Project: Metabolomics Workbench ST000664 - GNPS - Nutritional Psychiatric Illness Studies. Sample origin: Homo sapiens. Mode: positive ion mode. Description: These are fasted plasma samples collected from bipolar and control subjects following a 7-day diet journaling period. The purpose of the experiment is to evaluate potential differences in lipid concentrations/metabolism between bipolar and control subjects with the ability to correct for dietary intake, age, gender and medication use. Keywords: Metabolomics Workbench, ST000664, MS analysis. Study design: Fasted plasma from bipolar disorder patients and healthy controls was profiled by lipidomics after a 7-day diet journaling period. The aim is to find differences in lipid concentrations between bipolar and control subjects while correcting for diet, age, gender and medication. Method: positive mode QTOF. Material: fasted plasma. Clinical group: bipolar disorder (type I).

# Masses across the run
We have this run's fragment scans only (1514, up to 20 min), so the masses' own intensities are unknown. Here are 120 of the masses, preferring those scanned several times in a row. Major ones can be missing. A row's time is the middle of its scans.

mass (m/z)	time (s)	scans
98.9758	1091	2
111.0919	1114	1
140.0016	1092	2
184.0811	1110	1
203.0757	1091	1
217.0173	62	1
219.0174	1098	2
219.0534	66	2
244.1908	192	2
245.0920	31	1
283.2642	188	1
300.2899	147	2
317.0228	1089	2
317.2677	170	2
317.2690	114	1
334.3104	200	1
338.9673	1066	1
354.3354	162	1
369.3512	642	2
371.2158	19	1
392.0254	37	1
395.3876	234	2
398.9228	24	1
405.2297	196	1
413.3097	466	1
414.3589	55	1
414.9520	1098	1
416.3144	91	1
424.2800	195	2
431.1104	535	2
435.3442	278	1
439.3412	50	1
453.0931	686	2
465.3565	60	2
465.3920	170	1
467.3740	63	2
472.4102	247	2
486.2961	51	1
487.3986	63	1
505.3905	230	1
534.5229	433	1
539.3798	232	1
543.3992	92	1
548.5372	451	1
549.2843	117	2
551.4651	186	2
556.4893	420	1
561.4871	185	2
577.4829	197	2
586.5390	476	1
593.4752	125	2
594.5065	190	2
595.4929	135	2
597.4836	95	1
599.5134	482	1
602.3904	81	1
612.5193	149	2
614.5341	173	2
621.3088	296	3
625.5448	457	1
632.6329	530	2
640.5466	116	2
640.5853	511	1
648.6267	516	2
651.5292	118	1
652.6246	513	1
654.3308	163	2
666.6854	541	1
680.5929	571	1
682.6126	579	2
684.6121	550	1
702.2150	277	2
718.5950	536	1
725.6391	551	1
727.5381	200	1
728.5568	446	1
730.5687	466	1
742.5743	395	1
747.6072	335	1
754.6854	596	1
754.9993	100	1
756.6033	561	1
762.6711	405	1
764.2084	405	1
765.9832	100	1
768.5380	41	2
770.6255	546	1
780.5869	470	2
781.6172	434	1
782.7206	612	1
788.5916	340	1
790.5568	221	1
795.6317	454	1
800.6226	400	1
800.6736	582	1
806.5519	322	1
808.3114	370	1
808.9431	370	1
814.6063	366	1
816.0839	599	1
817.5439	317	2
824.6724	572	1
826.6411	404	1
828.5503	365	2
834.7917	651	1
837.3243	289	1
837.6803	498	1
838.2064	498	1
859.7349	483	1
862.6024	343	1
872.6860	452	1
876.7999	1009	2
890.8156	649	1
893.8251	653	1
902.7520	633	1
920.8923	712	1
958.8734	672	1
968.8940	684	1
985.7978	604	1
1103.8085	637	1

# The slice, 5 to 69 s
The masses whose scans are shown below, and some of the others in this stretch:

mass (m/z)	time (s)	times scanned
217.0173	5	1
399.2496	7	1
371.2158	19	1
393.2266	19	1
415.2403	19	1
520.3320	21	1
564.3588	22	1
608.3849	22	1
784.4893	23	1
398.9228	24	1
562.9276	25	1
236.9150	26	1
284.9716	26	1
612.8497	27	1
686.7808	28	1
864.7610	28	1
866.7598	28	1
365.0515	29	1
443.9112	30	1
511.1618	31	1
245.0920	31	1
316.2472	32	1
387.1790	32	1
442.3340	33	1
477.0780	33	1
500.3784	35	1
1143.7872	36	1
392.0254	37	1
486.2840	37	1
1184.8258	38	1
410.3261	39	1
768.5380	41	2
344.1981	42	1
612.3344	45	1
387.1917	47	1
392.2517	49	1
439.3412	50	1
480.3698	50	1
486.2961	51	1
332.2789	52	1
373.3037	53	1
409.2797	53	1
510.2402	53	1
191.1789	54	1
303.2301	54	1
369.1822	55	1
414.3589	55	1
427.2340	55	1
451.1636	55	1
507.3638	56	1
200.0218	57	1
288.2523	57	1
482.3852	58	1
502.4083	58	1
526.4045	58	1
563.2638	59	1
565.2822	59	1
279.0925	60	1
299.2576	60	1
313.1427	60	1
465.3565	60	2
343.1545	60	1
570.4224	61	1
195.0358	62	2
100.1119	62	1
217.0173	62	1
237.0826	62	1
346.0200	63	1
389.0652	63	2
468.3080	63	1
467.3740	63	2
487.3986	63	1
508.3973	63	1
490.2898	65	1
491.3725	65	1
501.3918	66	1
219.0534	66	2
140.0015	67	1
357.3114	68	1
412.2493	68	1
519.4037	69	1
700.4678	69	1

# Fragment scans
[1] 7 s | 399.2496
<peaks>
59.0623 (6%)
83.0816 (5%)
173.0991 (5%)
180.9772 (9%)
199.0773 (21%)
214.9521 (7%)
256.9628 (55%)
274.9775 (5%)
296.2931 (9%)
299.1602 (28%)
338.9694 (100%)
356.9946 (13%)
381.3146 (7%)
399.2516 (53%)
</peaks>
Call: Tentative composition C18H40O7P+.

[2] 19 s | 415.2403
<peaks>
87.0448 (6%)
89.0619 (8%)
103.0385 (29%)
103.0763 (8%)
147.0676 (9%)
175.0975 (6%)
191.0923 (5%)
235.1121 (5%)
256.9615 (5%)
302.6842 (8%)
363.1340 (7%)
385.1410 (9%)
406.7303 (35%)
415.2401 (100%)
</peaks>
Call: Low-mass fragments fit 103.0763 C5H11O2+, 103.0385 C4H7O3+, 87.0448 C4H7O2+.

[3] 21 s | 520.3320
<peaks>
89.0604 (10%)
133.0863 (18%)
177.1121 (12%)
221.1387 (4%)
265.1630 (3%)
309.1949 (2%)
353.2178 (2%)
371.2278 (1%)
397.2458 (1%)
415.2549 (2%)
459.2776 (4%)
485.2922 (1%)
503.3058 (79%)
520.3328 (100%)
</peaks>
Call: [M+NH4]+ of C22H46O12, probably undecaethylene glycol, OCCOCCOCCOCCOCCOCCOCCOCCOCCOCCOCCO. Estimated probability 0.85. Class: Organooxygen compounds.
Possible structures for C22H46O12 [M+NH4]+ (probability):
- 0.85 undecaethylene glycol, OCCOCCOCCOCCOCCOCCOCCOCCOCCOCCOCCO
- 0.15 none of these
Peaks:
- 89.0604 = C4H9O2+
- 133.0863 = C6H13O3+
- 177.1121 = C8H17O4+
- 221.1387 = C10H21O5+
- 503.3058 = C22H47O12+
- 520.3328 = precursor

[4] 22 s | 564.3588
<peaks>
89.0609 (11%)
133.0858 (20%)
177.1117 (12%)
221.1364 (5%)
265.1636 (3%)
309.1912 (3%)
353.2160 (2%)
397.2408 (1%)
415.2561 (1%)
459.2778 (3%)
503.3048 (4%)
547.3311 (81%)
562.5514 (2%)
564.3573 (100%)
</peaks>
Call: [M+NH4]+ of C24H50O13, probably dodecaethylene glycol, OCCOCCOCCOCCOCCOCCOCCOCCOCCOCCOCCOCCO. Estimated probability 0.80. Class: Organooxygen compounds.
Possible structures for C24H50O13 [M+NH4]+ (probability):
- 0.80 dodecaethylene glycol, OCCOCCOCCOCCOCCOCCOCCOCCOCCOCCOCCOCCO
- 0.20 none of these
Peaks:
- 89.0609 = C4H9O2+
- 133.0858 = C6H13O3+
- 177.1117 = C8H17O4+
- 265.1636 = C12H25O6+
- 503.3048 = C22H47O12+
- 547.3311 = C24H51O13+
- 564.3573 = precursor

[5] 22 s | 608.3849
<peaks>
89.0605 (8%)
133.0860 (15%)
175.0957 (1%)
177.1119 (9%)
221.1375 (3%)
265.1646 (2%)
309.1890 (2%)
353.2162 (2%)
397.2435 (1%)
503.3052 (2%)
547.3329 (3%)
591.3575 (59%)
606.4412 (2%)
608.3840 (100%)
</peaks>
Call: Tentatively HO-PEG13-OH, OCCOCCOCCOCCOCCOCCOCCOCCOCCOCCOCCOCCOCCO (C26H54O14, [M+NH4]+). Estimated probability 0.68.
Possible structures for C26H54O14 [M+NH4]+ (probability):
- 0.68 HO-PEG13-OH, OCCOCCOCCOCCOCCOCCOCCOCCOCCOCCOCCOCCOCCO
- 0.32 none of these
Peaks:
- 89.0605 = C4H9O2+
- 133.0860 = C6H13O3+
- 177.1119 = C8H17O4+
- 221.1375 = C10H21O5+
- 265.1646 = C12H25O6+
- 547.3329 = C24H51O13+
- 591.3575 = C26H55O14+
- 608.3840 = precursor

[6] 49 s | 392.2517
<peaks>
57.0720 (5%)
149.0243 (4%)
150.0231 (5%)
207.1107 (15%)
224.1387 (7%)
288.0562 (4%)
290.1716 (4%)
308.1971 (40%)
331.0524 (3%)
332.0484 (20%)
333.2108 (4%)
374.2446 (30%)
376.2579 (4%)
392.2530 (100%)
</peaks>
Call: Tentative composition C21H34N3O4+. A better scan would help confirm this. Estimated probability 0.72.
Peaks:
- 149.0243 = C8H5O3+
- 224.1387 = C11H18N3O2+
- 308.1971 = C16H26N3O3+
- 374.2446 = C21H32N3O3+
- 392.2530 = precursor

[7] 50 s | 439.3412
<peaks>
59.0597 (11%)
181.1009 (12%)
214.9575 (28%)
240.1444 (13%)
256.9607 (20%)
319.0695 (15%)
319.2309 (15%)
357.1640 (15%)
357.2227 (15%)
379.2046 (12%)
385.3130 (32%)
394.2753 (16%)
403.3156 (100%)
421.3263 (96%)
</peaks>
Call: Tentative composition C26H47O5+. A better scan would help confirm this.

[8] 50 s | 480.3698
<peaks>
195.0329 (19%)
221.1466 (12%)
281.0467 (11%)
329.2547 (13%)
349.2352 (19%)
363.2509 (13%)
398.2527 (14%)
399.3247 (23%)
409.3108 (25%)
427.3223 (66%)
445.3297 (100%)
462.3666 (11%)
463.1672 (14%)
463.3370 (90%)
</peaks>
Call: Unassigned.

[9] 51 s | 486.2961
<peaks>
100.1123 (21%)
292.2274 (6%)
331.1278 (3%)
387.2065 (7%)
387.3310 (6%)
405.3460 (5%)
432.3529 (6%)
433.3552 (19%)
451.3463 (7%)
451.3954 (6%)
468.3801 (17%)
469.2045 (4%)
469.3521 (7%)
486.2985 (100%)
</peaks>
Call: Low-mass fragments fit 100.1123 C6H14N+.

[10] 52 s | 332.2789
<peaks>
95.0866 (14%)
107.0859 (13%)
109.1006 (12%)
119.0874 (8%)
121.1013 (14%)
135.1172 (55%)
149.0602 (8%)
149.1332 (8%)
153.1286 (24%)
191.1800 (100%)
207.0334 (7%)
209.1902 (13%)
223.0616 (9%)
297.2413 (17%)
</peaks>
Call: Ion C18H38NO4+, likely [M+NH4]+ of C18H34O4; structure open. Estimated probability 0.75.
Possible structures for C18H34O4 [M+NH4]+ (probability):
- 0.49 CC(C)CC(C)(C#CC(C)(CC(C)C)OCCO)OCCO
- 0.04 2-(2-hydroxyethoxy)ethyl (Z)-tetradec-9-enoate, CCCCC=CCCCCCCCC(=O)OCCOCCO
- 0.47 none of these
Peaks:
- 95.0866 = C7H11+
- 107.0859 = C8H11+
- 109.1006 = C8H13+
- 121.1013 = C9H13+
- 135.1172 = C10H15+
- 149.1332 = C11H17+
- 153.1286 = C10H17O+
- 297.2413 = C18H33O3+

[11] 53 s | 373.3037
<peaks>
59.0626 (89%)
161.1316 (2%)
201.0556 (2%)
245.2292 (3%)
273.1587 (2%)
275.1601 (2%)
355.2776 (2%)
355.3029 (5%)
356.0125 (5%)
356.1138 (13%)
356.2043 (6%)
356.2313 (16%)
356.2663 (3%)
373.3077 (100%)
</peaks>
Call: Tentative composition C20H41N2O4+. This ion alone may not settle the call.

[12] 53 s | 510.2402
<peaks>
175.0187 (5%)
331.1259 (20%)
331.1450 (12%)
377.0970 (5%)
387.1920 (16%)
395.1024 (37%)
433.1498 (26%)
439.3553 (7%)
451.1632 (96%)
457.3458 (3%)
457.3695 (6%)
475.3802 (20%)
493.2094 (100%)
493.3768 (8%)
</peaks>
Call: Tentative composition C22H42NO8P2+. A better scan would help confirm this. Estimated probability 0.71.
Peaks:
- 395.1024 = C15H25O8P2+
- 451.1632 = C19H33O8P2+
- 493.2094 = C22H39O8P2+

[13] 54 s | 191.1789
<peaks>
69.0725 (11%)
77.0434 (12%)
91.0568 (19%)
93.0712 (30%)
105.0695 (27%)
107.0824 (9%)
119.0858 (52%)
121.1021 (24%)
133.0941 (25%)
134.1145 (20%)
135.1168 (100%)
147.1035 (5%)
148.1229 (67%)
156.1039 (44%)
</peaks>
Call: Precursor loses C4H8 to 135.1168. Low-mass fragments fit 135.1168 C10H15+, 121.1021 C9H13+, 119.0858 C9H11+, 105.0695 C8H9+.

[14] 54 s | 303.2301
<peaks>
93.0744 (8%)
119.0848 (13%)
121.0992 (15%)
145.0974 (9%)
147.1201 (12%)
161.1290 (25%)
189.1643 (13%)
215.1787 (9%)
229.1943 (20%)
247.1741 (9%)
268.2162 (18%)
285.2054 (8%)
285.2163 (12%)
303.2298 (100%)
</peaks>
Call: No confident match or formula.

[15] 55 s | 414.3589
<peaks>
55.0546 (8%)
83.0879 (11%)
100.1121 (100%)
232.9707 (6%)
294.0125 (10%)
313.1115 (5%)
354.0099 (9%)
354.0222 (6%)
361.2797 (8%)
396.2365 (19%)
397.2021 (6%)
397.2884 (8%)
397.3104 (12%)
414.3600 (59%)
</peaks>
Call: Low-mass fragments fit 100.1121 C6H14N+, 55.0546 C4H7+.

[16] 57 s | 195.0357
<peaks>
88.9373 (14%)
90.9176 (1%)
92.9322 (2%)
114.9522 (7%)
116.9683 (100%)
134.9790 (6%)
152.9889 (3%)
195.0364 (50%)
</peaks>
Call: Likely inorganic or metal-containing ion. Estimated probability 0.80.

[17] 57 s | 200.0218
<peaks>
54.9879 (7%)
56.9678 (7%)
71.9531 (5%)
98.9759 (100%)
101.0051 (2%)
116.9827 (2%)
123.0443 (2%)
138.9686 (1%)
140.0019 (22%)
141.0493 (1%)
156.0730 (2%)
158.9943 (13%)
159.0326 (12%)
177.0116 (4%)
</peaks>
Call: Likely calcium adduct ion: CaC6H10NO4+. Estimated probability 0.80.

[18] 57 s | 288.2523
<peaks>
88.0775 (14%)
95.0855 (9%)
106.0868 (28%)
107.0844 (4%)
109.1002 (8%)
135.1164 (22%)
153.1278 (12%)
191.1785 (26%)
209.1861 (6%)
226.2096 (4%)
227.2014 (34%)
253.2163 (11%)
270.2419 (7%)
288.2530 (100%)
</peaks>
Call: Tentatively Lauryl diethanolamide, CCCCCCCCCCCC(=O)N(CCO)CCO or a related isomer (C16H33NO3, [M+H]+). Estimated probability 0.62. Class: Fatty Acyls.
Peaks:
- 95.0855 = C7H11+
- 106.0868 = C4H12NO2+
- 135.1164 = C10H15+
- 153.1278 = C10H17O+
- 227.2014 = C14H27O2+
- 253.2163 = C16H29O2+
- 270.2419 = C16H32NO2+
- 288.2530 = precursor

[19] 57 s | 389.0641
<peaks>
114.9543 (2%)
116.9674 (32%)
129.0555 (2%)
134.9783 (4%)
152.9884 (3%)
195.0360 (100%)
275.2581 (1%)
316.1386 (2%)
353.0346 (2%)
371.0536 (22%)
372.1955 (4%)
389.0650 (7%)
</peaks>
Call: The ion at 195.0360 would be the monomer if this is a proton-bound dimer.

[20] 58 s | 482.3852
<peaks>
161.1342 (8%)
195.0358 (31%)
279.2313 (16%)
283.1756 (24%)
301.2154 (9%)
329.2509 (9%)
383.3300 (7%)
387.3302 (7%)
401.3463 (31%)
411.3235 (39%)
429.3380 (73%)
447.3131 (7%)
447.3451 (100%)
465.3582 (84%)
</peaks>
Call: Tentative formulas, best first: C28H52NO5+, score 0.33.

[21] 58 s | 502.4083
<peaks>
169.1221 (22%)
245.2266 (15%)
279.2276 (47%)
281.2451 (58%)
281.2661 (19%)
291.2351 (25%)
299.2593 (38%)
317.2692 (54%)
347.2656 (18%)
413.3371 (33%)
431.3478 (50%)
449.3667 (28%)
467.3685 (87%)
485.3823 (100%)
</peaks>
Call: Precursor loses NH3 to 485.3823.

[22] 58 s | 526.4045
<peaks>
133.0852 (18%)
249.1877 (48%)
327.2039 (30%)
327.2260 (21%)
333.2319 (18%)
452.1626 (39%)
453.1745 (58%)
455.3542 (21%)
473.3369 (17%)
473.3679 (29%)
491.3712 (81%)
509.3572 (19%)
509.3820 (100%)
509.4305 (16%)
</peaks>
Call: Precursor loses NH3 to 509.3820, H2O + NH3 to 491.3712.

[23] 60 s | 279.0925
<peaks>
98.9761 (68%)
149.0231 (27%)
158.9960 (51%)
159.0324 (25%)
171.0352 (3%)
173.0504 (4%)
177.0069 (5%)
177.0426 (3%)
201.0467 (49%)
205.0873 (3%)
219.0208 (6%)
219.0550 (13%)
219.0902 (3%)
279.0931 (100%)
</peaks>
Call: Composition C18H16OP+; not identified further. Much of the strong signal is not assigned to this ion.

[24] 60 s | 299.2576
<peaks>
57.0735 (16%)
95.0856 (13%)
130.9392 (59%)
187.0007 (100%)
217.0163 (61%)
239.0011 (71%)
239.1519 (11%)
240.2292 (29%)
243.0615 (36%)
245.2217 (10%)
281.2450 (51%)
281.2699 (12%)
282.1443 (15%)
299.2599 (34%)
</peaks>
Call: Tentative composition C18H35O3+. Much of the strong signal is not assigned to this ion.

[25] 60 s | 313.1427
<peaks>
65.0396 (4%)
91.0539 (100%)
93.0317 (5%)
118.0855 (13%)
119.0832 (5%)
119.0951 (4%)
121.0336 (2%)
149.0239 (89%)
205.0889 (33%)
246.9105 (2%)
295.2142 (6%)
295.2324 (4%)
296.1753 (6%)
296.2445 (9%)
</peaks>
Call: Likely Benzyl butyl phthalate, CCCCOC(=O)c1ccccc1C(=O)OCc1ccccc1 or a close isomer (C19H20O4, [M+H]+). Estimated probability 0.79. Class: Benzene and substituted derivatives. A better scan would help confirm this.
Peaks:
- 91.0539 = C7H7+
- 149.0239 = C8H5O3+

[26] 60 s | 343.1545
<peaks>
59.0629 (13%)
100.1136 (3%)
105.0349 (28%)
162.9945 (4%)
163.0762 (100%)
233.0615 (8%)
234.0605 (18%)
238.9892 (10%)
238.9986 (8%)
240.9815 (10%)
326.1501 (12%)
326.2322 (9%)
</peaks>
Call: Tentatively Di(propylene glycol) dibenzoate, CC(COCC(C)OC(=O)c1ccccc1)OC(=O)c1ccccc1 (C20H22O5, [M+H]+). Estimated probability 0.57. Class: Benzene and substituted derivatives. A better scan would help confirm this.
Possible structures for C20H22O5 [M+H]+ (probability):
- 0.57 Di(propylene glycol) dibenzoate, CC(COCC(C)OC(=O)c1ccccc1)OC(=O)c1ccccc1
- 0.10 2-(2-benzoyloxypropoxy)propyl benzoate, CC(COC(=O)c1ccccc1)OCC(C)OC(=O)c1ccccc1
- 0.09 3-(3-benzoyloxypropoxy)propyl benzoate, O=C(OCCCOCCCOC(=O)c1ccccc1)c1ccccc1
- 0.08 2-(1-benzoyloxypropan-2-yloxy)propyl benzoate, CC(COC(=O)c1ccccc1)OC(C)COC(=O)c1ccccc1
- 0.16 none of these
Peaks:
- 163.0762 = C10H11O2+
- 326.1501 = C20H22O4+•

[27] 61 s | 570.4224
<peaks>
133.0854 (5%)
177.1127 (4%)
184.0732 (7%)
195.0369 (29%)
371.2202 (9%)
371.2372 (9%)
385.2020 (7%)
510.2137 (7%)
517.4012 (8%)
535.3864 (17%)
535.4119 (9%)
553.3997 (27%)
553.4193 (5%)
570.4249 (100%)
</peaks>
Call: Tentative composition C28H60NO10+. The call may need more than this one scan. Estimated probability 0.54.
Peaks:
- 133.0854 = C6H13O3+
- 177.1127 = C8H17O4+
- 535.3864 = C28H55O9+
- 570.4249 = precursor

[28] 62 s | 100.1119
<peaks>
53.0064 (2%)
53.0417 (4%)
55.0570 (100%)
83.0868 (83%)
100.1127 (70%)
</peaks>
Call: Composition C6H14N+; not identified further.

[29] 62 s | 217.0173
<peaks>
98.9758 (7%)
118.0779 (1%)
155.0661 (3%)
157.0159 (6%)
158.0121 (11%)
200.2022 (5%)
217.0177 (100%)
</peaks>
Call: Likely iron adduct ion: FeC10H11NO+. Estimated probability 0.55.

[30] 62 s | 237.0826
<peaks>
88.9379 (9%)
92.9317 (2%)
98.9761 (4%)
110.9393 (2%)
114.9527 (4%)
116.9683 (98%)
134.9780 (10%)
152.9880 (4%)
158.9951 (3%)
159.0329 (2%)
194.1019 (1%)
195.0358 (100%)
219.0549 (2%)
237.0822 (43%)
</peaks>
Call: Likely inorganic or metal-containing ion. Estimated probability 0.93.

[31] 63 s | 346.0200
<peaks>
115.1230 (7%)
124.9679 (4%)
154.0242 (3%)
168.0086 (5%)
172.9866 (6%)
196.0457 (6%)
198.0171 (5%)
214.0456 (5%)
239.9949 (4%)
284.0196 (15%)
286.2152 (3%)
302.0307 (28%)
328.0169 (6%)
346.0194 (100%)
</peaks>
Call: Precursor loses CO2 to 302.0307. Low-mass fragments fit 115.1230 C6H15N2+.

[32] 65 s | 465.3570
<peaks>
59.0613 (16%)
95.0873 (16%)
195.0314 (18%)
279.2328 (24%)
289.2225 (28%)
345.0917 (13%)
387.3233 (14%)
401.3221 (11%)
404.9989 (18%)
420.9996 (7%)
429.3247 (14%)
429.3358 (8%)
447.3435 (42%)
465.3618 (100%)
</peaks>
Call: Tentative composition C28H49O5+.

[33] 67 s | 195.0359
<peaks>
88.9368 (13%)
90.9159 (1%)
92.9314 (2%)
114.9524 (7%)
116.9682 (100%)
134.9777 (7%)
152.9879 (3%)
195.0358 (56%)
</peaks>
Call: Likely inorganic or metal-containing ion. Estimated probability 0.80.

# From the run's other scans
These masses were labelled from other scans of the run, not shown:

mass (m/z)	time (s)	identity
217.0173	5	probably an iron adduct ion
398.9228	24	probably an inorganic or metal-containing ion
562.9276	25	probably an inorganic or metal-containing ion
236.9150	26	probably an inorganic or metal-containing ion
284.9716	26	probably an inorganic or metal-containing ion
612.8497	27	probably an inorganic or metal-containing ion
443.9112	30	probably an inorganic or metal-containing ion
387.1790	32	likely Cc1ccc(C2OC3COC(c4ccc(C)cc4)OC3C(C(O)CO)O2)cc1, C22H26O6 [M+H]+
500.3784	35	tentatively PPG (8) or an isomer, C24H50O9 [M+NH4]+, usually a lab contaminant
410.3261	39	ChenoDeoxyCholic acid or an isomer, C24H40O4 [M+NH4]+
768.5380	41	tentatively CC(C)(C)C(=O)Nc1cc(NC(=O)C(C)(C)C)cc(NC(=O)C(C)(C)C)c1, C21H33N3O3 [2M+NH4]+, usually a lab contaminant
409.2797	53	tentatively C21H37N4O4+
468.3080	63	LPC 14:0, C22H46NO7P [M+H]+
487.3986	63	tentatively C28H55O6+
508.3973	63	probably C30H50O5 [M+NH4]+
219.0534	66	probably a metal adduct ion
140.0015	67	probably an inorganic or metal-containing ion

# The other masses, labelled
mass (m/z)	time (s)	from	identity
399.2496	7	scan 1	tentatively C18H40O7P+
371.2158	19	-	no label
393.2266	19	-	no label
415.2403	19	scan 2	no label
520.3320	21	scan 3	likely undecaethylene glycol, C22H46O12 [M+NH4]+, usually a lab contaminant
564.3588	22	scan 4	likely dodecaethylene glycol, C24H50O13 [M+NH4]+, usually a lab contaminant
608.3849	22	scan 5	tentatively HO-PEG13-OH, C26H54O14 [M+NH4]+, usually a lab contaminant
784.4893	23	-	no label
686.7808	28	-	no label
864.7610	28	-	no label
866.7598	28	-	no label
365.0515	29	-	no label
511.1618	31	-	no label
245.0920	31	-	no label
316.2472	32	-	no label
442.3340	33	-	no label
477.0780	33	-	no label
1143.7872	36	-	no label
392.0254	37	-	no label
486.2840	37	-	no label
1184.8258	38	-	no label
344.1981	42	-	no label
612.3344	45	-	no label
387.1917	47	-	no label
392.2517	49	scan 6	tentatively C21H34N3O4+
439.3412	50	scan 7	tentatively C26H47O5+
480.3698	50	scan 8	no label
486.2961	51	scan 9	no label
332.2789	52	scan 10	probably C18H34O4 [M+NH4]+
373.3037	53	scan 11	tentatively C20H41N2O4+
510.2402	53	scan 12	tentatively C22H42NO8P2+
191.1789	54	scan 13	no label
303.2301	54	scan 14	no label
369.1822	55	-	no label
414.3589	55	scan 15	no label
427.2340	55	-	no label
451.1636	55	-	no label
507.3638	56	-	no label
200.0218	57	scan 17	probably a calcium adduct ion
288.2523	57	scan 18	tentatively Lauryl diethanolamide or an isomer, C16H33NO3 [M+H]+, usually a lab contaminant
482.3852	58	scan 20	no label
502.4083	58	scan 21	no label
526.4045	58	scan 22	no label
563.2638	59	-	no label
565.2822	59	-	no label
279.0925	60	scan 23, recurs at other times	probably C18H16OP+ (the spectrum may be mixed) (perhaps background, or a peak's tail)
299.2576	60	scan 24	tentatively C18H35O3+ (the spectrum may be mixed)
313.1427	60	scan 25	likely Benzyl butyl phthalate or an isomer, C19H20O4 [M+H]+, usually a lab contaminant
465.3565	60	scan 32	tentatively C28H49O5+
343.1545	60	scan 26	tentatively Di(propylene glycol) dibenzoate, C20H22O5 [M+H]+, usually a lab contaminant
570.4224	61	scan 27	tentatively C28H60NO10+
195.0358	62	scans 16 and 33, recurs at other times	probably an inorganic or metal-containing ion (perhaps background, or a peak's tail)
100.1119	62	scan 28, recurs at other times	probably C6H14N+ (perhaps background, or a peak's tail)
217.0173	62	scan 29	probably an iron adduct ion
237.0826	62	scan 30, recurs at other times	probably an inorganic or metal-containing ion (perhaps background, or a peak's tail)
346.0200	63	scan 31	no label
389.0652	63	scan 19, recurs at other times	no label (perhaps background, or a peak's tail)
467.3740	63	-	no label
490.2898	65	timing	probably [M+Na]+ of the molecule that gives 468.3080 (LPC 14:0)
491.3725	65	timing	probably [M+H]+ of the molecule that gives 508.3973 (C30H50O5)
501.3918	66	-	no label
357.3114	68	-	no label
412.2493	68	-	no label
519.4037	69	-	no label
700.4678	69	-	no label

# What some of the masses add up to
- At 63 s, 2 masses probably come from one molecule, LPC 14:0 (C22H46NO7P): 468.3080 [M+H]+ and 490.2898 [M+Na]+.
- At 63 s, 2 masses probably come from one molecule, C30H50O5: 508.3973 [M+NH4]+ and 491.3725 [M+H]+.